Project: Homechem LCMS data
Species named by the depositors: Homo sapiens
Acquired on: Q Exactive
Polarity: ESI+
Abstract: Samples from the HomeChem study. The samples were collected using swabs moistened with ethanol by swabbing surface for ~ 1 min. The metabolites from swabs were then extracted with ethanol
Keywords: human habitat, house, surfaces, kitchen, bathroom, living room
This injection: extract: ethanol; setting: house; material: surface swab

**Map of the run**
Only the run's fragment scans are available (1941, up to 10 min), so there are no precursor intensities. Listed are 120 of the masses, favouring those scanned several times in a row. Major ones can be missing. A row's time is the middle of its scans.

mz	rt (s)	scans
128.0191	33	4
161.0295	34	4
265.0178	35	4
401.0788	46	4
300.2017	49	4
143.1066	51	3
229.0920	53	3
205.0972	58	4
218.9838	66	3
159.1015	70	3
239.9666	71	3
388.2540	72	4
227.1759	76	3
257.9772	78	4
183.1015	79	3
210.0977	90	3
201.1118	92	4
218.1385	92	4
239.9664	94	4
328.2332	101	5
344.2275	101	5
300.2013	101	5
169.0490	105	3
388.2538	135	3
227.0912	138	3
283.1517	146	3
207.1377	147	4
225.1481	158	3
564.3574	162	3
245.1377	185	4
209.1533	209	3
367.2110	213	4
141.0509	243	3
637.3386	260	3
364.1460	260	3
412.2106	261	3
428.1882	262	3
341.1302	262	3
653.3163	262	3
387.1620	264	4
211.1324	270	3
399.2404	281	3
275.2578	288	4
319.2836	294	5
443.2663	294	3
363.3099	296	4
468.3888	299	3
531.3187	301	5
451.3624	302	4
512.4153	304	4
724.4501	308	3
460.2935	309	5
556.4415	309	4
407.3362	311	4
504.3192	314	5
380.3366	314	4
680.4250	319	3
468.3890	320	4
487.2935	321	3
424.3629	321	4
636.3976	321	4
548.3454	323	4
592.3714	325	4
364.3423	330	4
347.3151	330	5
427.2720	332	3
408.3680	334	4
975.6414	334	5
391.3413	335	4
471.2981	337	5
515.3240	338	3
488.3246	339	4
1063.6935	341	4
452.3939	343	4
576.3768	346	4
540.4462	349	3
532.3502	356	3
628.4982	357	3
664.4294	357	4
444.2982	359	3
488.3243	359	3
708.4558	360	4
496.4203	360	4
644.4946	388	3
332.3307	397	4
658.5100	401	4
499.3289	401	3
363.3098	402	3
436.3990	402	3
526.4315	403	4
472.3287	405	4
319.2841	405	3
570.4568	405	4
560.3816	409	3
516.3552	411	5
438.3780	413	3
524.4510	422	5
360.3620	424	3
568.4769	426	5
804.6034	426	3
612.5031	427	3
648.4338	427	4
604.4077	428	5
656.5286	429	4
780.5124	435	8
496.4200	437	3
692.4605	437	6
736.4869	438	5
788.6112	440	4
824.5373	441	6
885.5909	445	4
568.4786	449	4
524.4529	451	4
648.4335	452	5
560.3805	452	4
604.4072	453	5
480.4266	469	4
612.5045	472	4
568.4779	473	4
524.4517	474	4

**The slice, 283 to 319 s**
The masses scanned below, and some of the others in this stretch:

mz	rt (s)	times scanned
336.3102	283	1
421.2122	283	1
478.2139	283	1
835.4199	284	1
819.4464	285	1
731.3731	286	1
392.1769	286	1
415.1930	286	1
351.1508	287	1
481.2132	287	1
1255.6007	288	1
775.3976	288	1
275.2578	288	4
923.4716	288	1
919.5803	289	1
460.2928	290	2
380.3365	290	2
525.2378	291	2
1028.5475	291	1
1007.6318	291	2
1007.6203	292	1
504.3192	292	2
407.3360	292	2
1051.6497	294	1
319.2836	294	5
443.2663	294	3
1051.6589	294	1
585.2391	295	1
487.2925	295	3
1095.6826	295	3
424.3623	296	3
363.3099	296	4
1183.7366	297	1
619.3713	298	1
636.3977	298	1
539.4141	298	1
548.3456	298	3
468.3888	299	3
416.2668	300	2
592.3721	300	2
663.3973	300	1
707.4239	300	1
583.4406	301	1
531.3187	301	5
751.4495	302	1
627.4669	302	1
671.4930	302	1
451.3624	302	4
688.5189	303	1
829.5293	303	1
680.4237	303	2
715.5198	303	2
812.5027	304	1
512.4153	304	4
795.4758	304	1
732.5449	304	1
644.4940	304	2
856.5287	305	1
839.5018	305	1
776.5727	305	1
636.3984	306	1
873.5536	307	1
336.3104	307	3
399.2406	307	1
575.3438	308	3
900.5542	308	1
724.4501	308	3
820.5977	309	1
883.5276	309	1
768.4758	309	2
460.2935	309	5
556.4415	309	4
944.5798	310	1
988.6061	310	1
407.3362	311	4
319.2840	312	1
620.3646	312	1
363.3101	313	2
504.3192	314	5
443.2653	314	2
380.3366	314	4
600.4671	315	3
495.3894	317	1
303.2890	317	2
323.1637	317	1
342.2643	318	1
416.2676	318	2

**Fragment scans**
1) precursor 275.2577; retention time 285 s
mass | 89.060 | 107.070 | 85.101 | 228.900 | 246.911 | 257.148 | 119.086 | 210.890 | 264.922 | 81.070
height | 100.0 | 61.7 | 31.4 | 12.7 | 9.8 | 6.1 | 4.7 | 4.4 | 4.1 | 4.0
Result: Tentatively 2-(2-dodecoxyethoxy)ethanol, CCCCCCCCCCCCOCCOCCO or a related isomer (C16H34O3, [M+H]+). Confidence 0.52. Likely class: Organooxygen compounds.
Fragment ions: 85.101 = C6H13+; 107.070 = C4H11O3+
Candidates for C16H34O3 [M+H]+, with the chance of each: 2-(2-dodecoxyethoxy)ethanol, CCCCCCCCCCCCOCCOCCO: 0.43; other: 0.57

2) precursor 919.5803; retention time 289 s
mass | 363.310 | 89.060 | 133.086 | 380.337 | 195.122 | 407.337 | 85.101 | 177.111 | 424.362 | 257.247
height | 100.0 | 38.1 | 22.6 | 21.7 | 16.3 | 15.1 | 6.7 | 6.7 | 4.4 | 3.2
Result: By mass alone: 89.060 C4H9O2+, 85.101 C6H13+. Possible markers: 89.060 (polyethylene glycol unit). Formula: undetermined. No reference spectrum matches.

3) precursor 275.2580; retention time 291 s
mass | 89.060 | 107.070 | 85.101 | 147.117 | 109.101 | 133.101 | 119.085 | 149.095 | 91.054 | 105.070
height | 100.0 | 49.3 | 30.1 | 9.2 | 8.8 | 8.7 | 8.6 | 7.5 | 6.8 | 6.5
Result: Tentatively 2-(2-dodecoxyethoxy)ethanol, CCCCCCCCCCCCOCCOCCO or a related isomer (C16H34O3, [M+H]+). Confidence 0.51.
Fragment ions: 85.101 = C6H13+; 107.070 = C4H11O3+; 109.101 = C8H13+
Candidates for C16H34O3 [M+H]+, with the chance of each: 2-(2-dodecoxyethoxy)ethanol, CCCCCCCCCCCCOCCOCCO: 0.42; other: 0.58

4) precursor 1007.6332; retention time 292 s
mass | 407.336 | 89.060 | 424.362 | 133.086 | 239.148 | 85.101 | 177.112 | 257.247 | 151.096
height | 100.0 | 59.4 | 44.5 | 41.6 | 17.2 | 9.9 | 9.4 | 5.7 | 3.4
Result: By mass alone: 89.060 C4H9O2+, 85.101 C6H13+. Possible markers: 89.060 (polyethylene glycol unit). Formula: undetermined. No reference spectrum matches.

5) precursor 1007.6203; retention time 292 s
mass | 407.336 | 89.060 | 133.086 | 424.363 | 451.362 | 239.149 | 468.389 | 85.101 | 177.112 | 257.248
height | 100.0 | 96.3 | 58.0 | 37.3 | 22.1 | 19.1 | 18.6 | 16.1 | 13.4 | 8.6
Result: By mass alone: 89.060 C4H9O2+, 85.101 C6H13+. Possible markers: 89.060 (polyethylene glycol unit). Formula: undetermined. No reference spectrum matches.

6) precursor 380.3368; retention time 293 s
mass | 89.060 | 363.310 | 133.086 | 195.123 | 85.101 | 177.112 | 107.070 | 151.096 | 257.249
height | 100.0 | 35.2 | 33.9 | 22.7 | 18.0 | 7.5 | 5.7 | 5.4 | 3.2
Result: Likely 3,6,9,12-Tetraoxatetracosan-1-ol, CCCCCCCCCCCCOCCOCCOCCOCCO or a close isomer (C20H42O5, [M+NH4]+). Confidence 0.83. Likely class: Organooxygen compounds.
Fragment ions: 85.101 = C6H13+; 107.070 = C4H11O3+; 151.096 = C6H15O4+; 195.123 = C8H19O5+; 363.310 = C20H43O5+

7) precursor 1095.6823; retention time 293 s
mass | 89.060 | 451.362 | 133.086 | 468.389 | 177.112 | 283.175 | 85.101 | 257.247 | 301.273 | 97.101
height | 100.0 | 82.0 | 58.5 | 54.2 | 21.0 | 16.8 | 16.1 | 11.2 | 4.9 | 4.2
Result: By mass alone: 89.060 C4H9O2+, 85.101 C6H13+. Possible markers: 89.060 (polyethylene glycol unit). Formula: undetermined. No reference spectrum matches.

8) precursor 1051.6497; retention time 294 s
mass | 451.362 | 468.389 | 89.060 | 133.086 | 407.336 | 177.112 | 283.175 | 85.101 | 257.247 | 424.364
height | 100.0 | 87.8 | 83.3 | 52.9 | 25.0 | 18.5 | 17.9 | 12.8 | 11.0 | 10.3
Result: By mass alone: 89.060 C4H9O2+, 85.101 C6H13+. Possible markers: 89.060 (polyethylene glycol unit). Formula: undetermined. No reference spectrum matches.

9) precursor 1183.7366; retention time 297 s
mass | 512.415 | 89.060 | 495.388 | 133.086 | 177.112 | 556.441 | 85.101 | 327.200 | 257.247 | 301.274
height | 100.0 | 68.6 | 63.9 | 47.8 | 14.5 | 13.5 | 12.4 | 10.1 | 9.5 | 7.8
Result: By mass alone: 89.060 C4H9O2+, 85.101 C6H13+. Possible markers: 89.060 (polyethylene glycol unit). Formula: undetermined. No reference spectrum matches.

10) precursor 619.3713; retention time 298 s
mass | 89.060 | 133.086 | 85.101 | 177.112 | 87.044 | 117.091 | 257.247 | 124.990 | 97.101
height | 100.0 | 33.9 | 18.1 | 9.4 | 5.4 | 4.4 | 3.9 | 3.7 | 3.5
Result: Tentatively CCCCCCCCCCCCOCCOCCOCCOCCOCCOCCOCCOCCOS(=O)(=O)O or a related isomer (C28H58O12S, [M+H]+). Confidence 0.60.
Fragment ions: 85.101 = C6H13+; 87.044 = C4H7O2+; 89.060 = C4H9O2+; 117.091 = C6H13O2+; 177.112 = C8H17O4+

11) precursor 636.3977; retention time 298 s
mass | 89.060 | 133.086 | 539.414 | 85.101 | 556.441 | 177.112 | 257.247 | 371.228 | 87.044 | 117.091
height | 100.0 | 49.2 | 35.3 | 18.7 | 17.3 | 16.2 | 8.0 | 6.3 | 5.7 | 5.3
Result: Comes out with scan 10, and together they fit one molecule, C28H58O12S, as [M+H]+ there and [M+NH4]+ here. Likely CCCCCCCCCCCCOCCOCCOCCOCCOCCOCCOCCOCCOS(=O)(=O)O or a close isomer (C28H58O12S, [M+NH4]+). Confidence 0.72.
Fragment ions: 85.101 = C6H13+; 87.044 = C4H7O2+; 89.060 = C4H9O2+; 117.091 = C6H13O2+; 177.112 = C8H17O4+; 257.247 = C16H33O2+; 371.228 = C16H35O9+; 539.414 = C28H59O9+

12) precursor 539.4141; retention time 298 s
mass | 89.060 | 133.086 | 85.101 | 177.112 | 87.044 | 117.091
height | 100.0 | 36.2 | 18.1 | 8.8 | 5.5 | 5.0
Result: Tentatively Octaethylene glycol monododecyl ether, CCCCCCCCCCCCOCCOCCOCCOCCOCCOCCOCCOCCO or a related isomer (C28H58O9, [M+H]+). Confidence 0.51.
Fragment ions: 85.101 = C6H13+; 87.044 = C4H7O2+; 89.060 = C4H9O2+; 117.091 = C6H13O2+; 177.112 = C8H17O4+
Candidates for C28H58O9 [M+H]+, with the chance of each: Octaethylene glycol monododecyl ether, CCCCCCCCCCCCOCCOCCOCCOCCOCCOCCOCCOCCO: 0.45; other: 0.55

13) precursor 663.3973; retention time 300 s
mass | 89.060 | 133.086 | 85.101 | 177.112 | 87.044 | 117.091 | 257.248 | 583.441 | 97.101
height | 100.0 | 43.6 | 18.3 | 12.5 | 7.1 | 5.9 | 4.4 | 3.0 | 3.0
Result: Ion C30H63O13S+, likely [M+H]+ of C30H62O13S; structure open. Confidence 0.83.
Fragment ions: 85.101 = C6H13+; 87.044 = C4H7O2+; 89.060 = C4H9O2+; 117.091 = C6H13O2+; 177.112 = C8H17O4+; 257.248 = C16H33O2+
Candidates for C30H62O13S [M+H]+, with the chance of each: CCCCCCCCCCCCOCCOCCOCCOCCOCCOCCOCCOCCOCCOS(=O)(=O)O: 0.45; other: 0.55

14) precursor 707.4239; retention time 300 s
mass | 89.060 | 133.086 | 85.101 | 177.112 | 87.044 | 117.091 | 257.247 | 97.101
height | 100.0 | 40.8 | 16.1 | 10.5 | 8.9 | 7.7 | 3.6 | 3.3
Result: Tentatively CCCCCCCCCCCCOCCOCCOCCOCCOCCOCCOCCOCCOCCOCCOS(=O)(=O)O or a related isomer (C32H66O14S, [M+H]+). Confidence 0.64.
Fragment ions: 85.101 = C6H13+; 87.044 = C4H7O2+; 89.060 = C4H9O2+; 117.091 = C6H13O2+; 177.112 = C8H17O4+

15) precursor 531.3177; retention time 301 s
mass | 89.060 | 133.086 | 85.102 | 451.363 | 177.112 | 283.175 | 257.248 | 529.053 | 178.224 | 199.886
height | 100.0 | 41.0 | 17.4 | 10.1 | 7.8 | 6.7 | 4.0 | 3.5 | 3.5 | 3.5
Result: Tentatively CCCCCCCCCCCCOCCOCCOCCOCCOCCOCCOS(=O)(=O)O or a related isomer (C24H50O10S, [M+H]+). Confidence 0.58.
Fragment ions: 85.102 = C6H13+; 89.060 = C4H9O2+; 177.112 = C8H17O4+; 283.175 = C12H27O7+; 451.363 = C24H51O7+

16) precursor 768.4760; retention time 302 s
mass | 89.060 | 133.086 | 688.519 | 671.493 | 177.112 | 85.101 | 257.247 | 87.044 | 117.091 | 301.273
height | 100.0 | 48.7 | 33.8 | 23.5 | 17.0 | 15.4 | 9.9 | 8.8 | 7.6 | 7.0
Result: Ion C34H74NO15S+, likely [M+NH4]+ of C34H70O15S; structure open. Confidence 0.79.
Fragment ions: 85.101 = C6H13+; 87.044 = C4H7O2+; 89.060 = C4H9O2+; 117.091 = C6H13O2+; 177.112 = C8H17O4+; 257.247 = C16H33O2+; 301.273 = C18H37O3+; 671.493 = C34H71O12+
Candidates for C34H70O15S [M+NH4]+, with the chance of each: CCCCCCCCCCCCOCCOCCOCCOCCOCCOCCOCCOCCOCCOCCOCCOS(=O)(=O)O: 0.47; other: 0.53

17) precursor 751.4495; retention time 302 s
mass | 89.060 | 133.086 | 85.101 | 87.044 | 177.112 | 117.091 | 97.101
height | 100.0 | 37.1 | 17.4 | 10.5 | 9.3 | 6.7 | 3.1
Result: Tentatively CCCCCCCCCCCCOCCOCCOCCOCCOCCOCCOCCOCCOCCOCCOCCOS(=O)(=O)O or a related isomer (C34H70O15S, [M+H]+). Confidence 0.51.
Fragment ions: 85.101 = C6H13+; 87.044 = C4H7O2+; 89.060 = C4H9O2+; 117.091 = C6H13O2+; 177.112 = C8H17O4+
Candidates for C34H70O15S [M+H]+, with the chance of each: CCCCCCCCCCCCOCCOCCOCCOCCOCCOCCOCCOCCOCCOCCOCCOS(=O)(=O)O: 0.38; other: 0.62

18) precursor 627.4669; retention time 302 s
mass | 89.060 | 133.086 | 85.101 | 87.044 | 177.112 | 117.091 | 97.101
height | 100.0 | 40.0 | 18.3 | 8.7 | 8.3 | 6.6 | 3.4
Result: Tentatively CCCCCCCCCCCCOCCOCCOCCOCCOCCOCCOCCOCCOCCOCCO or a related isomer (C32H66O11, [M+H]+). Confidence 0.51. Likely class: Organooxygen compounds.
Fragment ions: 85.101 = C6H13+; 87.044 = C4H7O2+; 89.060 = C4H9O2+; 117.091 = C6H13O2+; 177.112 = C8H17O4+
Candidates for C32H66O11 [M+H]+, with the chance of each: CCCCCCCCCCCCOCCOCCOCCOCCOCCOCCOCCOCCOCCOCCO: 0.34; other: 0.66

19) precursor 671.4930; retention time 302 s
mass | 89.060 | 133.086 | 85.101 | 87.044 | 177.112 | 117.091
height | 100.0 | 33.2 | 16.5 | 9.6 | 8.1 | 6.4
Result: Best ion formula, uncertain: C34H71O12+. Confidence 0.80.
Fragment ions: 85.101 = C6H13+; 87.044 = C4H7O2+; 89.060 = C4H9O2+; 117.091 = C6H13O2+; 177.112 = C8H17O4+

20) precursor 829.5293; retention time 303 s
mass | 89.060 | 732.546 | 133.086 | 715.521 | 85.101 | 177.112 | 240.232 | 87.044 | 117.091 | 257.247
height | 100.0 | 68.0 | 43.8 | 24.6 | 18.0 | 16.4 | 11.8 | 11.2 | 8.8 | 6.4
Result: By mass alone: 117.091 C6H13O2+, 89.060 C4H9O2+, 87.044 C4H7O2+, 85.101 C6H13+. Possible markers: 89.060 (polyethylene glycol unit). Formula: undetermined. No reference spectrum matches.

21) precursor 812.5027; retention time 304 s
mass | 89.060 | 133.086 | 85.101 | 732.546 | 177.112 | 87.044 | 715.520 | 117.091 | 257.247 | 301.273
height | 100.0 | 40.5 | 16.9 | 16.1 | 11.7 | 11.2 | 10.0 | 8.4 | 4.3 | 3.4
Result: Tentatively CCCCCCCCCCCCOCCOCCOCCOCCOCCOCCOCCOCCOCCOCCOCCOCCOS(=O)(=O)O or a related isomer (C36H74O16S, [M+NH4]+). Confidence 0.55.
Fragment ions: 85.101 = C6H13+; 87.044 = C4H7O2+; 89.060 = C4H9O2+; 117.091 = C6H13O2+; 177.112 = C8H17O4+; 257.247 = C16H33O2+; 715.520 = C36H75O13+

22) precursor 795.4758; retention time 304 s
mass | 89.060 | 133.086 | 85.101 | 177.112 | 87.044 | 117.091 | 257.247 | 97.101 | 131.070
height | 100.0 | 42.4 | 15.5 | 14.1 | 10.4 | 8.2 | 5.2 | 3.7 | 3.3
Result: Elutes with scan 21, and together they fit one molecule, C36H74O16S, as [M+NH4]+ there and [M+H]+ here. The ion is then C36H75O16S+.
Fragment ions: 85.101 = C6H13+; 87.044 = C4H7O2+; 89.060 = C4H9O2+; 117.091 = C6H13O2+; 177.112 = C8H17O4+; 257.247 = C16H33O2+

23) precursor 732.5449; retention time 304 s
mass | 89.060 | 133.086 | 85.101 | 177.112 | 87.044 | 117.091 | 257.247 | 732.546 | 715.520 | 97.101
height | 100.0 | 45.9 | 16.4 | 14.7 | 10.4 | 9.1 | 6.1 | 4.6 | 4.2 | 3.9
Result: Tentatively CCCCCCCCCCCCOCCOCCOCCOCCOCCOCCOCCOCCOCCOCCOCCOCCO or a related isomer (C36H74O13, [M+NH4]+). Confidence 0.55. Likely class: Organooxygen compounds.
Fragment ions: 85.101 = C6H13+; 87.044 = C4H7O2+; 89.060 = C4H9O2+; 117.091 = C6H13O2+; 177.112 = C8H17O4+; 257.247 = C16H33O2+; 715.520 = C36H75O13+; 732.546 = precursor

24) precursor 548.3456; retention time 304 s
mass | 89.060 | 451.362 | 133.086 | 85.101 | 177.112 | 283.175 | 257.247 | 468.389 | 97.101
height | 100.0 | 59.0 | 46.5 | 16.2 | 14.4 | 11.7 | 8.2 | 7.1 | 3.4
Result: Elutes with scan 15, and together they fit one molecule, C24H50O10S, as [M+H]+ there and [M+NH4]+ here. Tentatively CCCCCCCCCCCCOCCOCCOCCOCCOCCOCCOS(=O)(=O)O or a related isomer (C24H50O10S, [M+NH4]+). Confidence 0.70.
Fragment ions: 85.101 = C6H13+; 89.060 = C4H9O2+; 177.112 = C8H17O4+; 257.247 = C16H33O2+; 283.175 = C12H27O7+; 451.362 = C24H51O7+

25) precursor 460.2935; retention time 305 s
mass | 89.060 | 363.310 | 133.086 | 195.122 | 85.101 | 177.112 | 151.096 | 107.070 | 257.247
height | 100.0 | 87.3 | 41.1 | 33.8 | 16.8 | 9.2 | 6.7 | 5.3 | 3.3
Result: Likely CCCCCCCCCCCCOCCOCCOCCOCCOS(=O)(=O)O or a close isomer (C20H42O8S, [M+NH4]+). Confidence 0.75. Likely class: Organic sulfuric acids and derivatives.
Fragment ions: 85.101 = C6H13+; 89.060 = C4H9O2+; 107.070 = C4H11O3+; 151.096 = C6H15O4+; 177.112 = C8H17O4+; 195.122 = C8H19O5+; 363.310 = C20H43O5+

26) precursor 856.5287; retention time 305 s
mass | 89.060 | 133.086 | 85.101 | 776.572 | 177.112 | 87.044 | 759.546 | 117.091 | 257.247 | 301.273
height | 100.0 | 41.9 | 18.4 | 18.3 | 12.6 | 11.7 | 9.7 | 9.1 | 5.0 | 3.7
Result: Tentatively CCCCCCCCCCCCOCCOCCOCCOCCOCCOCCOCCOCCOCCOCCOCCOCCOCCOS(=O)(=O)O or a related isomer (C38H78O17S, [M+NH4]+). Confidence 0.53.
Fragment ions: 85.101 = C6H13+; 87.044 = C4H7O2+; 89.060 = C4H9O2+; 117.091 = C6H13O2+; 177.112 = C8H17O4+; 257.247 = C16H33O2+; 759.546 = C38H79O14+

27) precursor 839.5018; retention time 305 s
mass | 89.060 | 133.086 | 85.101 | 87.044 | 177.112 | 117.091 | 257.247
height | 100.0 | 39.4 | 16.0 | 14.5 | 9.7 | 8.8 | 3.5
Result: Comes out with scan 26, and together they fit one molecule, C38H78O17S, as [M+NH4]+ there and [M+H]+ here. From this scan alone: By mass alone: 117.091 C6H13O2+, 89.060 C4H9O2+, 87.044 C4H7O2+, 85.101 C6H13+. Possible markers: 89.060 (polyethylene glycol unit). Formula: undetermined. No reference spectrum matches.

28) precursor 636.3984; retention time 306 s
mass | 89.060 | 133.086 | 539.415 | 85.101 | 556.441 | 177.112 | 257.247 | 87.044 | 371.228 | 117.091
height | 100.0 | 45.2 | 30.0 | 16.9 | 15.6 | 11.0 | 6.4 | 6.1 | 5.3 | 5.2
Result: Likely CCCCCCCCCCCCOCCOCCOCCOCCOCCOCCOCCOCCOS(=O)(=O)O or a close isomer (C28H58O12S, [M+NH4]+). Confidence 0.72. Likely class: Organic sulfuric acids and derivatives.
Fragment ions: 85.101 = C6H13+; 87.044 = C4H7O2+; 89.060 = C4H9O2+; 117.091 = C6H13O2+; 177.112 = C8H17O4+; 257.247 = C16H33O2+; 371.228 = C16H35O9+; 539.415 = C28H59O9+

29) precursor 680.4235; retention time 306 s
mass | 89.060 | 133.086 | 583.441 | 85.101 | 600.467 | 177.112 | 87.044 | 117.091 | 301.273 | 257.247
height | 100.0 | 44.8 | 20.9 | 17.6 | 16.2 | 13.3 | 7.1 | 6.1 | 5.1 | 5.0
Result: Comes out with scan 13, and together they fit one molecule, C30H62O13S, as [M+H]+ there and [M+NH4]+ here. Tentatively CCCCCCCCCCCCOCCOCCOCCOCCOCCOCCOCCOCCOCCOS(=O)(=O)O or a related isomer (C30H62O13S, [M+NH4]+). Confidence 0.55.
Fragment ions: 85.101 = C6H13+; 87.044 = C4H7O2+; 89.060 = C4H9O2+; 117.091 = C6H13O2+; 177.112 = C8H17O4+; 257.247 = C16H33O2+; 301.273 = C18H37O3+; 583.441 = C30H63O10+

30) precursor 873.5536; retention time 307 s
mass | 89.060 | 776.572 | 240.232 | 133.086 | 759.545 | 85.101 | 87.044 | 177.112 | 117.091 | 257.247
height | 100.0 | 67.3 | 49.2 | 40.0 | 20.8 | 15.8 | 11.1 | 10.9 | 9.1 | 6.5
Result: By mass alone: 117.091 C6H13O2+, 89.060 C4H9O2+, 87.044 C4H7O2+, 85.101 C6H13+. Possible markers: 89.060 (polyethylene glycol unit). Formula: undetermined. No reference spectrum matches.

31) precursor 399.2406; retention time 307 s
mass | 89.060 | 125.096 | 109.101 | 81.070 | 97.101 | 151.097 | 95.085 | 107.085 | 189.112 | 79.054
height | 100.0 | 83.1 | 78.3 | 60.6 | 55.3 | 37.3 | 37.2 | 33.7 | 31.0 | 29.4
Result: By mass alone: 151.097 C6H15O4+, 125.096 C8H13O+, 109.101 C8H13+, 107.085 C8H11+, 97.101 C7H13+, 95.085 C7H11+, 89.060 C4H9O2+, 81.070 C6H9+, 79.054 C6H7+. Possible markers: 89.060 (polyethylene glycol unit). Formula: undetermined. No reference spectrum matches.

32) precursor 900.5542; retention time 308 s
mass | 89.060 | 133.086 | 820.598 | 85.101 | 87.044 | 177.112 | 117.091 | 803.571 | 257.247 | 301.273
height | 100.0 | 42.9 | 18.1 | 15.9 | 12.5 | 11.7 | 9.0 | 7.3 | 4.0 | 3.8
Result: Tentatively CCCCCCCCCCCCOCCOCCOCCOCCOCCOCCOCCOCCOCCOCCOCCOCCOCCOCCOS(=O)(=O)O or a related isomer (C40H82O18S, [M+NH4]+). Confidence 0.53.
Fragment ions: 85.101 = C6H13+; 87.044 = C4H7O2+; 89.060 = C4H9O2+; 117.091 = C6H13O2+; 177.112 = C8H17O4+; 803.571 = C40H83O15+

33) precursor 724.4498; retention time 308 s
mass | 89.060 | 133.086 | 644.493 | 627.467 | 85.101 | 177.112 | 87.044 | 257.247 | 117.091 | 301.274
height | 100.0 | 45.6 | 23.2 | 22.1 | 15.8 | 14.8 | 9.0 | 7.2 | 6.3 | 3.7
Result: Tentatively CCCCCCCCCCCCOCCOCCOCCOCCOCCOCCOCCOCCOCCOCCOS(=O)(=O)O or a related isomer (C32H66O14S, [M+NH4]+). Confidence 0.66. Likely class: Organic sulfuric acids and derivatives.
Fragment ions: 85.101 = C6H13+; 87.044 = C4H7O2+; 89.060 = C4H9O2+; 117.091 = C6H13O2+; 177.112 = C8H17O4+; 257.247 = C16H33O2+; 627.467 = C32H67O11+

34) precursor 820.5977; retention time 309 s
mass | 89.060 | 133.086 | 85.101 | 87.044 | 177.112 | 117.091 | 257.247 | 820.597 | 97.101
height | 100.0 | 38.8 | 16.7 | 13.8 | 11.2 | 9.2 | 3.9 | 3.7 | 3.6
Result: Tentatively CCCCCCCCCCCCOCCOCCOCCOCCOCCOCCOCCOCCOCCOCCOCCOCCOCCOCCO or a related isomer (C40H82O15, [M+NH4]+). Confidence 0.56.
Fragment ions: 85.101 = C6H13+; 87.044 = C4H7O2+; 89.060 = C4H9O2+; 117.091 = C6H13O2+; 177.112 = C8H17O4+; 820.597 = precursor

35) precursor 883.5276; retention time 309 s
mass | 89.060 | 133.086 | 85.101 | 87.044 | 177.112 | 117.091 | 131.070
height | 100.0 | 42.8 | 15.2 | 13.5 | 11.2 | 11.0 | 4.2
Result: Elutes with scan 32, and together they fit one molecule, C40H82O18S, as [M+NH4]+ there and [M+H]+ here. So this ion is probably C40H83O18S+.
Fragment ions: 85.101 = C6H13+; 87.044 = C4H7O2+; 89.060 = C4H9O2+; 117.091 = C6H13O2+; 131.070 = C6H11O3+; 177.112 = C8H17O4+

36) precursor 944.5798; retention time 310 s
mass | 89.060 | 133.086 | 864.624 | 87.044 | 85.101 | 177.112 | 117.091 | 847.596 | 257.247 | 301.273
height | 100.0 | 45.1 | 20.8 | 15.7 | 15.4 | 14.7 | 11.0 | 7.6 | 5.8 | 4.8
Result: Losses from the precursor: SO3 to 864.624. By mass alone: 117.091 C6H13O2+, 89.060 C4H9O2+, 87.044 C4H7O2+, 85.101 C6H13+. Possible markers: 89.060 (polyethylene glycol unit). Formula: undetermined. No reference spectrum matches.

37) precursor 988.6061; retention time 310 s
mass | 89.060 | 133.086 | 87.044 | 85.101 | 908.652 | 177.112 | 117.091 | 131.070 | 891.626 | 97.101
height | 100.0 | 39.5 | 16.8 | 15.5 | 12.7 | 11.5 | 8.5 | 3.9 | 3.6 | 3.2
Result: By mass alone: 117.091 C6H13O2+, 89.060 C4H9O2+, 87.044 C4H7O2+, 85.101 C6H13+. Possible markers: 89.060 (polyethylene glycol unit). Formula: undetermined. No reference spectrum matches.

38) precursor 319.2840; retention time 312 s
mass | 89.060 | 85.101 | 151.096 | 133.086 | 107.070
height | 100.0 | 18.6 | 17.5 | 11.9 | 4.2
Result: [M+H]+ of Triethylene Glycol Monododecyl Ether (C18H38O4); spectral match. CCCCCCCCCCCCOCCOCCOCCO Branching and double-bond position are not determined by this spectrum.
Fragment ions: 85.101 = C6H13+; 107.070 = C4H11O3+; 151.096 = C6H15O4+

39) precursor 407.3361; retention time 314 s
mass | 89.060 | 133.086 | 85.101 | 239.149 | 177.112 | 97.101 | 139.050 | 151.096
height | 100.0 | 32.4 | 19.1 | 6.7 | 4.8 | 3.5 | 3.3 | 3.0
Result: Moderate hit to Laureth-5, CCCCCCCCCCCCOCCOCCOCCOCCOCCO; C22H46O6 as [M+H]+. The formula is firmer than the structure. Chain isomers are possible.
Fragment ions: 85.101 = C6H13+; 97.101 = C7H13+; 151.096 = C6H15O4+; 239.149 = C10H23O6+

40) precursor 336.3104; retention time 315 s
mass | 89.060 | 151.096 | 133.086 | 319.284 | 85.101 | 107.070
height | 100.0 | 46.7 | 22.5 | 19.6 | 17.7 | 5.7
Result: Comes out with scan 38, and the two masses fit one molecule, C18H38O4, as [M+H]+ there and [M+NH4]+ here. Likely Triethylene Glycol Monododecyl Ether, CCCCCCCCCCCCOCCOCCOCCO or a close isomer (C18H38O4, [M+NH4]+). Confidence 0.72.
Fragment ions: 85.101 = C6H13+; 107.070 = C4H11O3+; 151.096 = C6H15O4+; 319.284 = C18H39O4+

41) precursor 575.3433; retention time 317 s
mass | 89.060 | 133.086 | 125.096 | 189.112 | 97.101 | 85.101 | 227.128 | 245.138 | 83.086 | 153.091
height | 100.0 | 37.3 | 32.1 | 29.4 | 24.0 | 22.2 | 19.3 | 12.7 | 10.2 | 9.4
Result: Best ion formula, uncertain: C29H51O11+. This ion alone may not settle the call. Confidence 0.83.
Fragment ions: 83.086 = C6H11+; 85.101 = C6H13+; 89.060 = C4H9O2+; 97.101 = C7H13+; 125.096 = C8H13O+; 153.091 = C9H13O2+; 189.112 = C9H17O4+; 227.128 = C12H19O4+; 245.138 = C12H21O5+

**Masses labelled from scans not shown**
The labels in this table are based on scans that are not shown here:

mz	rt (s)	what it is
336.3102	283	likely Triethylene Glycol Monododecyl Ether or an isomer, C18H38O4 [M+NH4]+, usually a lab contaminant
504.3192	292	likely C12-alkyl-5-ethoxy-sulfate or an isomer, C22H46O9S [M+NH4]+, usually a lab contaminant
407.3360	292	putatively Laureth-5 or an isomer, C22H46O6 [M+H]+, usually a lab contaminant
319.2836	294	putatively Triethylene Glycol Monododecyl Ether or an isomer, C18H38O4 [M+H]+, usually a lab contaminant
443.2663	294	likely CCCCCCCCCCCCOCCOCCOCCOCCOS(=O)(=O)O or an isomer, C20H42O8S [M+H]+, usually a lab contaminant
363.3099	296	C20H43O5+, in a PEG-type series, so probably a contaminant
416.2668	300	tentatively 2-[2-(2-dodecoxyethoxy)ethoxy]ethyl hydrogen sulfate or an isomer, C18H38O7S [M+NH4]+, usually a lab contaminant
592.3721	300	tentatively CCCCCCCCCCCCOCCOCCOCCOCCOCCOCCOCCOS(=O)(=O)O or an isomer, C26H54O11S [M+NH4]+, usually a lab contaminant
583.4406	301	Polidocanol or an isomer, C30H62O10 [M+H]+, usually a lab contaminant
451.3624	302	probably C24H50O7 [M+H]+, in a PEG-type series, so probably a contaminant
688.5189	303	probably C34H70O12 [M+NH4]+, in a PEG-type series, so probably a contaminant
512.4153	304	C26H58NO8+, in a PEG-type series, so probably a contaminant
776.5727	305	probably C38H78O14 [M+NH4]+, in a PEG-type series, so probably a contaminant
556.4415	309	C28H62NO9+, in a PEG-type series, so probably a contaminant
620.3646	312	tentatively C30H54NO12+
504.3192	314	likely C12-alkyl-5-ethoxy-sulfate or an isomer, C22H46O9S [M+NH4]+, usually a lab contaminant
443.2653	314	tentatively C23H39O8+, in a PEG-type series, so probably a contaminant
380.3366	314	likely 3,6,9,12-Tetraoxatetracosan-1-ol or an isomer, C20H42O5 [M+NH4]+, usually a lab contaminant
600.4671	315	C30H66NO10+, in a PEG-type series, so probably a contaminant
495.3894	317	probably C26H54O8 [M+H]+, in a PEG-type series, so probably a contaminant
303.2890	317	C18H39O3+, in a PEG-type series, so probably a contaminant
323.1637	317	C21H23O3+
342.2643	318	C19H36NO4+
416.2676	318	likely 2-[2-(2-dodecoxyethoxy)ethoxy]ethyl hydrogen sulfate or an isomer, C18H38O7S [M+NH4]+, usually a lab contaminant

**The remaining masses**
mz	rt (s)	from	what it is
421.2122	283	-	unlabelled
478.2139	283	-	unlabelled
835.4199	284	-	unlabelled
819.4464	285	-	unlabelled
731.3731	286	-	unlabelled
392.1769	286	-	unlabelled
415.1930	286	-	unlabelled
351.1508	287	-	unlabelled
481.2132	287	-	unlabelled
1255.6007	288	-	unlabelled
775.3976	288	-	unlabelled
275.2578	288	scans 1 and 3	tentatively 2-(2-dodecoxyethoxy)ethanol or an isomer, C16H34O3 [M+H]+, usually a lab contaminant
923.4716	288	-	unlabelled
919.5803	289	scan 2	unlabelled
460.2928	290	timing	probably [M+NH4]+ of the molecule that gives 443.2663 (likely CCCCCCCCCCCCOCCOCCOCCOCCOS(=O)(=O)O or an isomer), usually a lab contaminant
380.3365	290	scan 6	likely 3,6,9,12-Tetraoxatetracosan-1-ol or an isomer, C20H42O5 [M+NH4]+, usually a lab contaminant
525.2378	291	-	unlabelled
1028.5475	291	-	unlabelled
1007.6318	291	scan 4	unlabelled
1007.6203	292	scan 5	unlabelled
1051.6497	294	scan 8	unlabelled
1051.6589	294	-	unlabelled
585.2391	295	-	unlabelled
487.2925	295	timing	probably [M+H]+ of the molecule that gives 504.3192 (likely C12-alkyl-5-ethoxy-sulfate or an isomer), usually a lab contaminant
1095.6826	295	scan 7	unlabelled
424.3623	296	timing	probably [M+NH4]+ of the molecule that gives 407.3360 (putatively Laureth-5 or an isomer), usually a lab contaminant
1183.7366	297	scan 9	unlabelled
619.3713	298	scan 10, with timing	probably [M+H]+ of the molecule that gives 636.3977 (C28H58O12S), usually a lab contaminant
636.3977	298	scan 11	likely CCCCCCCCCCCCOCCOCCOCCOCCOCCOCCOCCOCCOS(=O)(=O)O or an isomer, C28H58O12S [M+NH4]+, usually a lab contaminant
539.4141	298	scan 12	tentatively Octaethylene glycol monododecyl ether or an isomer, C28H58O9 [M+H]+, usually a lab contaminant
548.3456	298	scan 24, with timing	probably [M+NH4]+ of the molecule that gives 531.3187 (tentatively CCCCCCCCCCCCOCCOCCOCCOCCOCCOCCOS(=O)(=O)O or an isomer), usually a lab contaminant
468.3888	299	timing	probably [M+NH4]+ of the molecule that gives 451.3624 (C24H50O7), in a PEG-type series, so probably a contaminant
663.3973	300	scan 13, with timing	probably [M+H]+ of the molecule that gives 680.4237 (C30H62O13S), usually a lab contaminant
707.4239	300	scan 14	tentatively CCCCCCCCCCCCOCCOCCOCCOCCOCCOCCOCCOCCOCCOCCOS(=O)(=O)O or an isomer, C32H66O14S [M+H]+, usually a lab contaminant
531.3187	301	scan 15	tentatively CCCCCCCCCCCCOCCOCCOCCOCCOCCOCCOS(=O)(=O)O or an isomer, C24H50O10S [M+H]+, usually a lab contaminant
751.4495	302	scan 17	tentatively CCCCCCCCCCCCOCCOCCOCCOCCOCCOCCOCCOCCOCCOCCOCCOS(=O)(=O)O or an isomer, C34H70O15S [M+H]+, usually a lab contaminant
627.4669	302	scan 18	tentatively CCCCCCCCCCCCOCCOCCOCCOCCOCCOCCOCCOCCOCCOCCO or an isomer, C32H66O11 [M+H]+, usually a lab contaminant
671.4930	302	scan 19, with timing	probably [M+H]+ of the molecule that gives 688.5189 (C34H70O12), in a PEG-type series, so probably a contaminant
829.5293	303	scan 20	unlabelled
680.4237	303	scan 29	tentatively CCCCCCCCCCCCOCCOCCOCCOCCOCCOCCOCCOCCOCCOS(=O)(=O)O or an isomer, C30H62O13S [M+NH4]+, usually a lab contaminant
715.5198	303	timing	probably [M+H]+ of the molecule that gives 732.5449 (C36H74O13), usually a lab contaminant
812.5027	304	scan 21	tentatively CCCCCCCCCCCCOCCOCCOCCOCCOCCOCCOCCOCCOCCOCCOCCOCCOS(=O)(=O)O or an isomer, C36H74O16S [M+NH4]+, usually a lab contaminant
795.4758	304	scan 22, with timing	probably [M+H]+ of the molecule that gives 812.5027 (C36H74O16S), usually a lab contaminant
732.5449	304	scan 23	tentatively CCCCCCCCCCCCOCCOCCOCCOCCOCCOCCOCCOCCOCCOCCOCCOCCO or an isomer, C36H74O13 [M+NH4]+, usually a lab contaminant
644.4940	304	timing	probably [M+NH4]+ of the molecule that gives 627.4669 (tentatively CCCCCCCCCCCCOCCOCCOCCOCCOCCOCCOCCOCCOCCOCCO or an isomer), usually a lab contaminant
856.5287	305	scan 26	tentatively CCCCCCCCCCCCOCCOCCOCCOCCOCCOCCOCCOCCOCCOCCOCCOCCOCCOS(=O)(=O)O or an isomer, C38H78O17S [M+NH4]+, usually a lab contaminant
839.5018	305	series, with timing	probably [M+H]+ of the molecule that gives 856.5287 (C38H78O17S), usually a lab contaminant
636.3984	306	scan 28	likely CCCCCCCCCCCCOCCOCCOCCOCCOCCOCCOCCOCCOS(=O)(=O)O or an isomer, C28H58O12S [M+NH4]+, usually a lab contaminant
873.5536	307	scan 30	unlabelled
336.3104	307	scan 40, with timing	probably [M+NH4]+ of the molecule that gives 319.2840 (putatively Triethylene Glycol Monododecyl Ether or an isomer), usually a lab contaminant
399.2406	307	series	likely a PEG-type polymer or detergent, one of a series 44.026 Da apart in neutral mass
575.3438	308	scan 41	tentatively C29H51O11+, in a PEG-type series, so probably a contaminant
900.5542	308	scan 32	tentatively CCCCCCCCCCCCOCCOCCOCCOCCOCCOCCOCCOCCOCCOCCOCCOCCOCCOCCOS(=O)(=O)O or an isomer, C40H82O18S [M+NH4]+, usually a lab contaminant
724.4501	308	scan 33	tentatively CCCCCCCCCCCCOCCOCCOCCOCCOCCOCCOCCOCCOCCOCCOS(=O)(=O)O or an isomer, C32H66O14S [M+NH4]+, usually a lab contaminant
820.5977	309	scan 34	tentatively CCCCCCCCCCCCOCCOCCOCCOCCOCCOCCOCCOCCOCCOCCOCCOCCOCCOCCO or an isomer, C40H82O15 [M+NH4]+, usually a lab contaminant
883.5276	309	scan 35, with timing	probably [M+H]+ of the molecule that gives 900.5542 (C40H82O18S), usually a lab contaminant
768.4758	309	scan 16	probably C34H70O15S [M+NH4]+, in a PEG-type series, so probably a contaminant
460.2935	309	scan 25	likely CCCCCCCCCCCCOCCOCCOCCOCCOS(=O)(=O)O or an isomer, C20H42O8S [M+NH4]+, usually a lab contaminant
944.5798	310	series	likely a PEG-type polymer or detergent, one of a series 44.026 Da apart in neutral mass
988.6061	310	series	likely a PEG-type polymer or detergent, one of a series 44.026 Da apart in neutral mass
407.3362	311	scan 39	tentatively Laureth-5 or an isomer, C22H46O6 [M+H]+, usually a lab contaminant
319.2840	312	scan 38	putatively Triethylene Glycol Monododecyl Ether or an isomer, C18H38O4 [M+H]+, usually a lab contaminant
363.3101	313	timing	probably [M+H]+ of the molecule that gives 380.3366 (likely 3,6,9,12-Tetraoxatetracosan-1-ol or an isomer), usually a lab contaminant

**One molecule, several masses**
- At 292 s, 2 masses probably come from one molecule, likely C12-alkyl-5-ethoxy-sulfate or an isomer (C22H46O9S), usually a lab contaminant: 504.3192 [M+NH4]+ and 487.2925 [M+H]+.
- At 292 s, 2 masses probably come from one molecule, putatively Laureth-5 or an isomer (C22H46O6), usually a lab contaminant: 407.3360 [M+H]+ and 424.3623 [M+NH4]+.
- At 294 s, 2 masses probably come from one molecule, likely CCCCCCCCCCCCOCCOCCOCCOCCOS(=O)(=O)O or an isomer (C20H42O8S), usually a lab contaminant: 443.2663 [M+H]+ and 460.2928 [M+NH4]+.
- At 298 s, 2 masses probably come from one molecule, likely CCCCCCCCCCCCOCCOCCOCCOCCOCCOCCOCCOCCOS(=O)(=O)O or an isomer (C28H58O12S), usually a lab contaminant: 636.3977 [M+NH4]+ and 619.3713 [M+H]+.
- At 301 s, 2 masses probably come from one molecule, tentatively CCCCCCCCCCCCOCCOCCOCCOCCOCCOCCOS(=O)(=O)O or an isomer (C24H50O10S), usually a lab contaminant: 531.3187 [M+H]+ and 548.3456 [M+NH4]+.
- At 302 s, 2 masses probably come from one molecule, tentatively CCCCCCCCCCCCOCCOCCOCCOCCOCCOCCOCCOCCOCCOCCO or an isomer (C32H66O11), usually a lab contaminant: 627.4669 [M+H]+ and 644.4940 [M+NH4]+.
- At 302 s, 2 masses probably come from one molecule, C24H50O7, in a PEG-type series, so probably a contaminant: 451.3624 [M+H]+ and 468.3888 [M+NH4]+.
- At 303 s, 2 masses probably come from one molecule, C34H70O12, in a PEG-type series, so probably a contaminant: 688.5189 [M+NH4]+ and 671.4930 [M+H]+.
- At 303 s, 2 masses probably come from one molecule, tentatively CCCCCCCCCCCCOCCOCCOCCOCCOCCOCCOCCOCCOCCOS(=O)(=O)O or an isomer (C30H62O13S), usually a lab contaminant: 680.4237 [M+NH4]+ and 663.3973 [M+H]+.
- At 304 s, 2 masses probably come from one molecule, tentatively CCCCCCCCCCCCOCCOCCOCCOCCOCCOCCOCCOCCOCCOCCOCCOCCOS(=O)(=O)O or an isomer (C36H74O16S), usually a lab contaminant: 812.5027 [M+NH4]+ and 795.4758 [M+H]+.
- At 304 s, 2 masses probably come from one molecule, tentatively CCCCCCCCCCCCOCCOCCOCCOCCOCCOCCOCCOCCOCCOCCOCCOCCO or an isomer (C36H74O13), usually a lab contaminant: 732.5449 [M+NH4]+ and 715.5198 [M+H]+.
- At 305 s, 2 masses probably come from one molecule, tentatively CCCCCCCCCCCCOCCOCCOCCOCCOCCOCCOCCOCCOCCOCCOCCOCCOCCOS(=O)(=O)O or an isomer (C38H78O17S), usually a lab contaminant: 856.5287 [M+NH4]+ and 839.5018 [M+H]+.
- At 308 s, 2 masses probably come from one molecule, tentatively CCCCCCCCCCCCOCCOCCOCCOCCOCCOCCOCCOCCOCCOCCOCCOCCOCCOCCOS(=O)(=O)O or an isomer (C40H82O18S), usually a lab contaminant: 900.5542 [M+NH4]+ and 883.5276 [M+H]+.
- At 312 s, 2 masses probably come from one molecule, putatively Triethylene Glycol Monododecyl Ether or an isomer (C18H38O4), usually a lab contaminant: 319.2840 [M+H]+ and 336.3104 [M+NH4]+.
- At 314 s, 2 masses probably come from one molecule, likely 3,6,9,12-Tetraoxatetracosan-1-ol or an isomer (C20H42O5), usually a lab contaminant: 380.3366 [M+NH4]+ and 363.3101 [M+H]+.